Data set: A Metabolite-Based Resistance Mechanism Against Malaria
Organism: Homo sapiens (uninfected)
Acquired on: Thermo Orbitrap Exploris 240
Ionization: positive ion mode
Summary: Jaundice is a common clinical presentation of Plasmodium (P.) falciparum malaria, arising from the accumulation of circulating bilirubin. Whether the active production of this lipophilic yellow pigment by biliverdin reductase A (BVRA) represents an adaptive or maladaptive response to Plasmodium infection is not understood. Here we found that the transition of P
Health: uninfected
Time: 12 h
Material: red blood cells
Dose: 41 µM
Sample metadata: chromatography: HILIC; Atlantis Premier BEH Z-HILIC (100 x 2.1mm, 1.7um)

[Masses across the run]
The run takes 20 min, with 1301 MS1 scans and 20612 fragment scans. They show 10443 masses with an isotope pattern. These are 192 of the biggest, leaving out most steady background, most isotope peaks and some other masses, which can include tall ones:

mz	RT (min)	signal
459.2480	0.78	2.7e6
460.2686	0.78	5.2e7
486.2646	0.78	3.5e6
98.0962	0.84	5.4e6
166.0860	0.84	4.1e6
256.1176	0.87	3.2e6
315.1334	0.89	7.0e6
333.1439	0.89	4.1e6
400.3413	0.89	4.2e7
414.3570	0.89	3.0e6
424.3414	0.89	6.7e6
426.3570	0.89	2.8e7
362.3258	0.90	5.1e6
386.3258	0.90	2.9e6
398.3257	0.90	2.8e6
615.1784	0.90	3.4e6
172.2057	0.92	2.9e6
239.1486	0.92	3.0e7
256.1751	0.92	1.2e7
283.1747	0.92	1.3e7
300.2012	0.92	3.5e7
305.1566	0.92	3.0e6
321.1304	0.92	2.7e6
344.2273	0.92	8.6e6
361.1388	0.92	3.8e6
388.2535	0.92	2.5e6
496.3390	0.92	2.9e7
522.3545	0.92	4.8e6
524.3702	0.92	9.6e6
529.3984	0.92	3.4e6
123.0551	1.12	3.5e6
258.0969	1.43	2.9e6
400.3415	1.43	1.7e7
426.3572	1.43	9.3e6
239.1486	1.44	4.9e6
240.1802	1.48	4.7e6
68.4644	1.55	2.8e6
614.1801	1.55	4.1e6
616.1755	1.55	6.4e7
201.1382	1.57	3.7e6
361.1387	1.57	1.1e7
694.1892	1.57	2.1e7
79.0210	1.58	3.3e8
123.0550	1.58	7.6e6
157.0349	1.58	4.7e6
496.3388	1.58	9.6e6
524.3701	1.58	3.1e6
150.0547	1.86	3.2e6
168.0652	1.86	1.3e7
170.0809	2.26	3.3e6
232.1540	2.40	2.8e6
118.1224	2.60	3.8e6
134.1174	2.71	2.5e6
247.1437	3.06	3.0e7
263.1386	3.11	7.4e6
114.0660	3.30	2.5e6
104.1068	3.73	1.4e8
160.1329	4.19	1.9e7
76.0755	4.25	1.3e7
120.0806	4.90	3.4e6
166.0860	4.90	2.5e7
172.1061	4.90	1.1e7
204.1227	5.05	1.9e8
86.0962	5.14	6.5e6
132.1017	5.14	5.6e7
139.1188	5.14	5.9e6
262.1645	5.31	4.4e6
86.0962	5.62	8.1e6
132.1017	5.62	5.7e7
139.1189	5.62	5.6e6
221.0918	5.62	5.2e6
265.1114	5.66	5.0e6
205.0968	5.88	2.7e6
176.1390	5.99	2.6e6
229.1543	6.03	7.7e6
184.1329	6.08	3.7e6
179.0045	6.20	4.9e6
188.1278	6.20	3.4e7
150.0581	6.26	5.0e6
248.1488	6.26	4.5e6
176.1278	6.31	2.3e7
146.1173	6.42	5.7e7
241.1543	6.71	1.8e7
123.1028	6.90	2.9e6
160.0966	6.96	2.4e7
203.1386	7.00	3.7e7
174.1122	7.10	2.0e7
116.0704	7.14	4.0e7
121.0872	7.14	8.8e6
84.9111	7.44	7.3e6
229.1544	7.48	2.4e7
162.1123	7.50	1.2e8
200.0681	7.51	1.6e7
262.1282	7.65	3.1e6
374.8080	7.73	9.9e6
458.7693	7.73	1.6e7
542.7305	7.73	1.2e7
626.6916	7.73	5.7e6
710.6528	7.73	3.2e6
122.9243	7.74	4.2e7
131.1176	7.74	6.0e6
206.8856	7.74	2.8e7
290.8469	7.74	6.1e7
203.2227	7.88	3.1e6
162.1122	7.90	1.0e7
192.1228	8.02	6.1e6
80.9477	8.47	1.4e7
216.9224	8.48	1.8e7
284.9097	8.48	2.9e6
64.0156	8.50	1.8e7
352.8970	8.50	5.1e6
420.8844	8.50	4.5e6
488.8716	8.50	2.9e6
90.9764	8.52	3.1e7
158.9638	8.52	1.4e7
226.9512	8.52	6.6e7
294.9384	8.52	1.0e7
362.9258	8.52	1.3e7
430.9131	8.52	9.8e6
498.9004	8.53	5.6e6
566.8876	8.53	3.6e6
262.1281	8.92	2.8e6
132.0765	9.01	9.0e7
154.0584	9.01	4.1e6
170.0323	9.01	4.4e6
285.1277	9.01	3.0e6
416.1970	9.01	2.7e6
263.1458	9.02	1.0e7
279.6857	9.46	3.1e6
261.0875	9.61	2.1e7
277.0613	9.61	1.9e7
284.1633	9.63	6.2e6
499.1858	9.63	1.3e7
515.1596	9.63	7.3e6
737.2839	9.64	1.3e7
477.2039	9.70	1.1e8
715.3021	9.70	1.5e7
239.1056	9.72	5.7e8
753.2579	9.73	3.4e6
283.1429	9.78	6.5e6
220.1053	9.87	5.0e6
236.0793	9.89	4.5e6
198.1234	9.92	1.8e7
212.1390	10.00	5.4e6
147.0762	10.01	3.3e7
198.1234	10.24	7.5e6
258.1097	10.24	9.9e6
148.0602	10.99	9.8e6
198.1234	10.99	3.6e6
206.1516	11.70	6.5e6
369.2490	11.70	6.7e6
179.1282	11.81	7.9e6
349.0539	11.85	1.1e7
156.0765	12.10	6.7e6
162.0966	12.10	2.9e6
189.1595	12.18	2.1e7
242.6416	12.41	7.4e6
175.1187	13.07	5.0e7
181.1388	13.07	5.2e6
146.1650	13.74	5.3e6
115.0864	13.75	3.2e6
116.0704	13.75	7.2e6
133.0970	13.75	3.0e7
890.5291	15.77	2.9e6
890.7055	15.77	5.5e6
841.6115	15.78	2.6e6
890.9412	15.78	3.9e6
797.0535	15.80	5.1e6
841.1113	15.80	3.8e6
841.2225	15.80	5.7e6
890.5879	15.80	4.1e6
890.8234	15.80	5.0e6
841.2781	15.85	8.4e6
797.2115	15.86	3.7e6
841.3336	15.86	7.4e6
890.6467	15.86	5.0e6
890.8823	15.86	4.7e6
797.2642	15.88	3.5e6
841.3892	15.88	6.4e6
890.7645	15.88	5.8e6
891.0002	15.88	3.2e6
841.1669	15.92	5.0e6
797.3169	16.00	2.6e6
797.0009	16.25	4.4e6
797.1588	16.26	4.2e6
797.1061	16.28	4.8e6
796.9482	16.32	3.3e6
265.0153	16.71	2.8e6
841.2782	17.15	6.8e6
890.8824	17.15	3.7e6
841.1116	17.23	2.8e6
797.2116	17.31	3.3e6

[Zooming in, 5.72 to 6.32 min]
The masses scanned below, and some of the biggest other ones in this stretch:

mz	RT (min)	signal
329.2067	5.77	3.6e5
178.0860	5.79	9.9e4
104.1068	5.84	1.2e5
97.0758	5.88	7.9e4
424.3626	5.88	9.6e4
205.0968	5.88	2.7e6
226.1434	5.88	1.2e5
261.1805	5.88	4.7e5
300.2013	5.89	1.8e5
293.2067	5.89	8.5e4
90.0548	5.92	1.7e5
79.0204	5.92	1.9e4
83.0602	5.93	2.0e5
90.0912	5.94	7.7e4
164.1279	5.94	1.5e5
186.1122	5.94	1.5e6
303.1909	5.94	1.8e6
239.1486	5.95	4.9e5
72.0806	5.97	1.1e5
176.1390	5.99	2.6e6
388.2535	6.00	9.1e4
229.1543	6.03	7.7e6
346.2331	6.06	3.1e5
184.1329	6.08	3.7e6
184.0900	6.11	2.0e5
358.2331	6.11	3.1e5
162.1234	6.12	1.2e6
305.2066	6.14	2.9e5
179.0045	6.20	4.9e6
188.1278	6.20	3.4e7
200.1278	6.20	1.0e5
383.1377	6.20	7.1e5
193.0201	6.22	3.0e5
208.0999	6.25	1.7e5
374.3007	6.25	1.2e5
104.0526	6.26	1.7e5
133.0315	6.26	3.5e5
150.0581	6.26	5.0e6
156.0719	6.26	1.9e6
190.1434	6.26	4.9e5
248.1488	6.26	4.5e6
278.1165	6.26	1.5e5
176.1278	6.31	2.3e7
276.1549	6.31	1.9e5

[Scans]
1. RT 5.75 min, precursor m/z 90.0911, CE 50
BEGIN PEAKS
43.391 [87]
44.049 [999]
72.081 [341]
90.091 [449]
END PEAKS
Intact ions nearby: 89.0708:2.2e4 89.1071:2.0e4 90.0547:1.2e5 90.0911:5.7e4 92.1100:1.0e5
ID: Ion C4H12NO+, likely [M+H]+ of C4H11NO; structure open. Confidence 0.99. Class: Organonitrogen compounds. The spectrum may be mixed.
Candidates for C4H11NO [M+H]+, with the chance of each: 0.38 Dimethylethanolamine, CN(C)CCO; 0.12 2-(ethylamino)ethanol, CCNCCO; 0.04 3-(methylamino)propan-1-ol, CNCCCO; 0.46 other
Peak formulas, by exact mass: 44.049 C2H6N+ (C2H6O lost); 72.081 C4H10N+ (H2O lost); 90.091 C4H12NO+ precursor

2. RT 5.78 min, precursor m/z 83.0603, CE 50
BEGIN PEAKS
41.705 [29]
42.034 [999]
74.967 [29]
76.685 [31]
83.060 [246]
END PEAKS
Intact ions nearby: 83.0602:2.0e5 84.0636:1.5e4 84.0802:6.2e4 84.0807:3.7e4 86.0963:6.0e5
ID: Composition C4H7N2+; not identified further. This scan alone may not settle the call. Confidence 0.98.
Peak formulas, by exact mass: 42.034 C2H4N+ (C2H3N lost); 83.060 C4H7N2+ precursor

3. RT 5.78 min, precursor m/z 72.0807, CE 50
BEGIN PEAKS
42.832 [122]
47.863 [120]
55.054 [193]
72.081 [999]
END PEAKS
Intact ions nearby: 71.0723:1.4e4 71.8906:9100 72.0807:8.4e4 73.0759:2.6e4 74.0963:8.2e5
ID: Composition C4H10N+; not identified further. This scan alone may not settle the call.

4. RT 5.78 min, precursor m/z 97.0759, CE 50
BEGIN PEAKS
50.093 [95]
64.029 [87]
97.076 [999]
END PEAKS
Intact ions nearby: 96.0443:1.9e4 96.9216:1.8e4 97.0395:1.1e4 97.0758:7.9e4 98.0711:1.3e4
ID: Composition C5H9N2+; not identified further. This scan alone may not settle the call.

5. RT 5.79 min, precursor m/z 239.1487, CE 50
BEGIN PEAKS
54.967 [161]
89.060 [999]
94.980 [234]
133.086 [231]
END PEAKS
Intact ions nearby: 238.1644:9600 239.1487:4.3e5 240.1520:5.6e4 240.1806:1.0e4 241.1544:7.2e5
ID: Tentatively pentaethylene glycol, OCCOCCOCCOCCOCCO (C10H22O6, [M+H]+). Confidence 0.65.
Candidates for C10H22O6 [M+H]+, with the chance of each: 0.65 pentaethylene glycol, OCCOCCOCCOCCOCCO; 0.35 other
Peak formulas, by exact mass: 89.060 C4H9O2+; 133.086 C6H13O3+

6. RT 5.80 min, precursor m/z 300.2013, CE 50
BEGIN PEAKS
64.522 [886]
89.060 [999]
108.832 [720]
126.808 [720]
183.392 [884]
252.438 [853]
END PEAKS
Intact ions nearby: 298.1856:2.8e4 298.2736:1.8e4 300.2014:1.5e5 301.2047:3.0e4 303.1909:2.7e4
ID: Ion formula probably C12H30NO7+. This ion alone may not settle the call. Much of the strong signal is not assigned to this ion.

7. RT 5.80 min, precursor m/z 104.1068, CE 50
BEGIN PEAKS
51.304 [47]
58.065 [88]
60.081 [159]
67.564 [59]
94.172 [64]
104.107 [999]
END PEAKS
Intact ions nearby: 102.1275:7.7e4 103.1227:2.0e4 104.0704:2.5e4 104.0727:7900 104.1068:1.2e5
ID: C5H14NO, seen as [M]+; assigned to Choline, C[N+](C)(C)CCO. Confidence 0.93. Class: Organonitrogen compounds.
Candidates for C5H14NO [M]+, with the chance of each: 0.93 Choline, C[N+](C)(C)CCO; 0.07 other
Peak formulas, by exact mass: 58.065 C3H8N+ dimethyliminium; 60.081 C3H10N+ protonated trimethylamine; 104.107 C5H14NO+ precursor

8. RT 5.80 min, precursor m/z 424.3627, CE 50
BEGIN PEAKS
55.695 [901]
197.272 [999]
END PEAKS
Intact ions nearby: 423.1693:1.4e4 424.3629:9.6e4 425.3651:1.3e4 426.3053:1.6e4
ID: Ion formula probably C22H50NO6+. This scan alone may not settle the call. Much of the strong signal is not assigned to this ion.

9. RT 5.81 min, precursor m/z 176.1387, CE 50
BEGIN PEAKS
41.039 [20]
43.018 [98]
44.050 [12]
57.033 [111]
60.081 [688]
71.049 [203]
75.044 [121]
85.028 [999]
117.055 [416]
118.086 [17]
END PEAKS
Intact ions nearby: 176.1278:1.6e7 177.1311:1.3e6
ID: Ion formula probably C7H18N3O2+. Confidence 0.57. The spectrum may be mixed.
Candidates for C7H18N3O2 [M]+, with the chance of each: 0.14 C[N+](C)(C)CC(O)CC(=O)NN (in silico); 0.86 other
Peak formulas, by exact mass: 43.018 C2H3O+; 57.033 C3H5O+; 60.081 C3H10N+; 71.049 C4H7O+; 75.044 C3H7O2+; 85.028 C4H5O2+

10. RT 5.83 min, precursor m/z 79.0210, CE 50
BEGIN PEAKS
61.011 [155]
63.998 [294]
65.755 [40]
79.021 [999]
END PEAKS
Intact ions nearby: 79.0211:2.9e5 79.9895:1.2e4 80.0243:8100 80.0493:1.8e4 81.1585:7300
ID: C2H6OS, seen as [M+H]+; assigned to Dimethyl sulfoxide, C[S+](C)[O-]. Confidence 0.90.
Candidates for C2H6OS [M+H]+, with the chance of each: 0.90 Dimethyl sulfoxide, C[S+](C)[O-]; 0.10 other
Peak formulas, by exact mass: 61.011 C2H5S+ (H2O lost); 79.021 C2H7OS+ precursor

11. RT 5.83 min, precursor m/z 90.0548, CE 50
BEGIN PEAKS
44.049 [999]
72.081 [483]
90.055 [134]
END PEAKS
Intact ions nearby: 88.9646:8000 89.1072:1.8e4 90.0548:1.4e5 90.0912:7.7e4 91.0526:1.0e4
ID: Tentatively Alanine, CC(N)C(=O)O (C3H7NO2, [M+H]+). Confidence 0.50. Class: Carboxylic acids and derivatives.
Candidates for C3H7NO2 [M+H]+, with the chance of each: 0.50 Alanine, CC(N)C(=O)O; 0.13 Sarcosine, CNCC(=O)O; 0.37 other
Peak formulas, by exact mass: 44.049 C2H6N+ (CH2O2 lost); 90.055 C3H8NO2+ precursor

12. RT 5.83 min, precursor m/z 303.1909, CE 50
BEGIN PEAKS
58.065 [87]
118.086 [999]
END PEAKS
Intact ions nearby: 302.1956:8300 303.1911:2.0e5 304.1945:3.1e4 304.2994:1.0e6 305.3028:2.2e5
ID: Composition C14H27N2O5+; not identified further. Confidence 0.99.
Peak formulas, by exact mass: 58.065 C3H8N+; 118.086 C5H12NO2+

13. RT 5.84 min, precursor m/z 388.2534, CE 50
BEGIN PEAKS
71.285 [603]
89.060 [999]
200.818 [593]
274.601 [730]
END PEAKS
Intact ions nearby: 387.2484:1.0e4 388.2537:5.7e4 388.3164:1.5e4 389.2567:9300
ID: Ion formula probably C16H38NO9+. This scan alone may not settle the call. Much of the strong signal is not assigned to this ion.

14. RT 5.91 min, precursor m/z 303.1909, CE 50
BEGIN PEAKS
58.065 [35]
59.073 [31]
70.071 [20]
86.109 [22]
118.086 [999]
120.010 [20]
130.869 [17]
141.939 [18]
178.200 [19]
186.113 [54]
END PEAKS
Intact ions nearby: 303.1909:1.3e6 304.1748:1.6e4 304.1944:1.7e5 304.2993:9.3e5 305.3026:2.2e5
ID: Composition C14H27N2O5+; not identified further. Confidence 0.99.
Peak formulas, by exact mass: 118.086 C5H12NO2+; 186.113 C9H16NO3+

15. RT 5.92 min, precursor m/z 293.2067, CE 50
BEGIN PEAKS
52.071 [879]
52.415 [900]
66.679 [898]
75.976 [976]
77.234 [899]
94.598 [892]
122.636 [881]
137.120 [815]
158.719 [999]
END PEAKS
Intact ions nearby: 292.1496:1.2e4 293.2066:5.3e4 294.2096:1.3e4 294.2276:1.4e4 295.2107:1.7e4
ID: Ion formula probably C13H29N2O5+. This ion alone may not settle the call. Much of the strong signal is not assigned to this ion.

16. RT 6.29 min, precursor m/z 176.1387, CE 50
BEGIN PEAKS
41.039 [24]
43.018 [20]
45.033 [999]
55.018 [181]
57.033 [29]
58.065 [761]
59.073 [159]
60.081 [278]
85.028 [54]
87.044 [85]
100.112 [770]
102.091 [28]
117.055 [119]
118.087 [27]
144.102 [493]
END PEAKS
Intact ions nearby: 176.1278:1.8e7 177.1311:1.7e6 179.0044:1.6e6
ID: Ion formula probably C7H18N3O2+. This scan alone may not settle the call. Confidence 0.79. The spectrum may be mixed.
Peak formulas, by exact mass: 45.033 C2H5O+; 55.018 C3H3O+; 58.065 C3H8N+; 60.081 C3H10N+; 85.028 C4H5O2+; 87.044 C4H7O2+ (C3H11N3 lost); 100.112 C6H14N+ (CH4N2O2 lost)

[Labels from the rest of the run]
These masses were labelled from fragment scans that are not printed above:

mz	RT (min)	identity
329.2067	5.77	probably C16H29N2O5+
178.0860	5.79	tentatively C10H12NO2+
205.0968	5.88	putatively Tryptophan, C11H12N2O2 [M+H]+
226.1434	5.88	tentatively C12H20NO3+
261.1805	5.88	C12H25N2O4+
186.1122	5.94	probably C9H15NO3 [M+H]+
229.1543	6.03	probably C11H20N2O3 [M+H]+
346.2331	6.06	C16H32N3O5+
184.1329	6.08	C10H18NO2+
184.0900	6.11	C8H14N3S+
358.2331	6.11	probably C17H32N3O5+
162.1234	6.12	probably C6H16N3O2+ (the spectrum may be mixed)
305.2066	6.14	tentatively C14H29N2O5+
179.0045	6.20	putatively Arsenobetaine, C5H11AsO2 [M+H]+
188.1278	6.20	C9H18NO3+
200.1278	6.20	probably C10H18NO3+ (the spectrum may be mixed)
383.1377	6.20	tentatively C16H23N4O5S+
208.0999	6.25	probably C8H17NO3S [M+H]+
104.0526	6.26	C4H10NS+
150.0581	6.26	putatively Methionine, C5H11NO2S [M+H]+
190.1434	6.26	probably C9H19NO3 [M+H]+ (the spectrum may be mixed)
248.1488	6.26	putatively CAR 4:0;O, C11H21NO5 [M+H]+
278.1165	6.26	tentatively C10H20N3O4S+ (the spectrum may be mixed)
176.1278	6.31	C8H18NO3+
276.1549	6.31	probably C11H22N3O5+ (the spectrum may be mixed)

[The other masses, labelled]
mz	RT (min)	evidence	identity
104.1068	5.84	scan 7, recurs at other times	Choline, C5H14NO [M]+ (perhaps background, or a peak's tail)
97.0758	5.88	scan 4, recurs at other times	probably C5H9N2+ (perhaps background, or a peak's tail)
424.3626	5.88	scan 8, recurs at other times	tentatively C22H50NO6+ (the spectrum may be mixed) (perhaps background, or a peak's tail)
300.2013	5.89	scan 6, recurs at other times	tentatively C12H30NO7+ (the spectrum may be mixed) (perhaps background, or a peak's tail)
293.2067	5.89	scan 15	tentatively C13H29N2O5+ (the spectrum may be mixed)
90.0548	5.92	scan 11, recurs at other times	tentatively Alanine, C3H7NO2 [M+H]+ (perhaps background, or a peak's tail)
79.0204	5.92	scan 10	Dimethyl sulfoxide, C2H6OS [M+H]+, usually a lab contaminant
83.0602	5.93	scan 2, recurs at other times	probably C4H7N2+ (perhaps background, or a peak's tail)
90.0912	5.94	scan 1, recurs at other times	probably C4H11NO [M+H]+ (the spectrum may be mixed) (perhaps background, or a peak's tail)
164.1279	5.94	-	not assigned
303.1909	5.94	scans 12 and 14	C14H27N2O5+
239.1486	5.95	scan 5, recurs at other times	tentatively pentaethylene glycol, C10H22O6 [M+H]+, usually a lab contaminant (perhaps background, or a peak's tail)
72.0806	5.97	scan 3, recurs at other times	probably C4H10N+ (perhaps background, or a peak's tail)
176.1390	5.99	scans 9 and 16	tentatively C7H18N3O2+ (the spectrum may be mixed)
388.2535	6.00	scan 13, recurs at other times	tentatively C16H38NO9+ (the spectrum may be mixed) (perhaps background, or a peak's tail)
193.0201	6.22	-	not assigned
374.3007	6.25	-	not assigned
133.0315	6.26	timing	probably [M+H-NH3]+ of the molecule that gives 150.0581 (putatively Methionine)
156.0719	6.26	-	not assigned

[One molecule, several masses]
- At 6.26 min, 2 masses probably come from one molecule, putatively Methionine (C5H11NO2S): 150.0581 [M+H]+ and 133.0315 [M+H-NH3]+.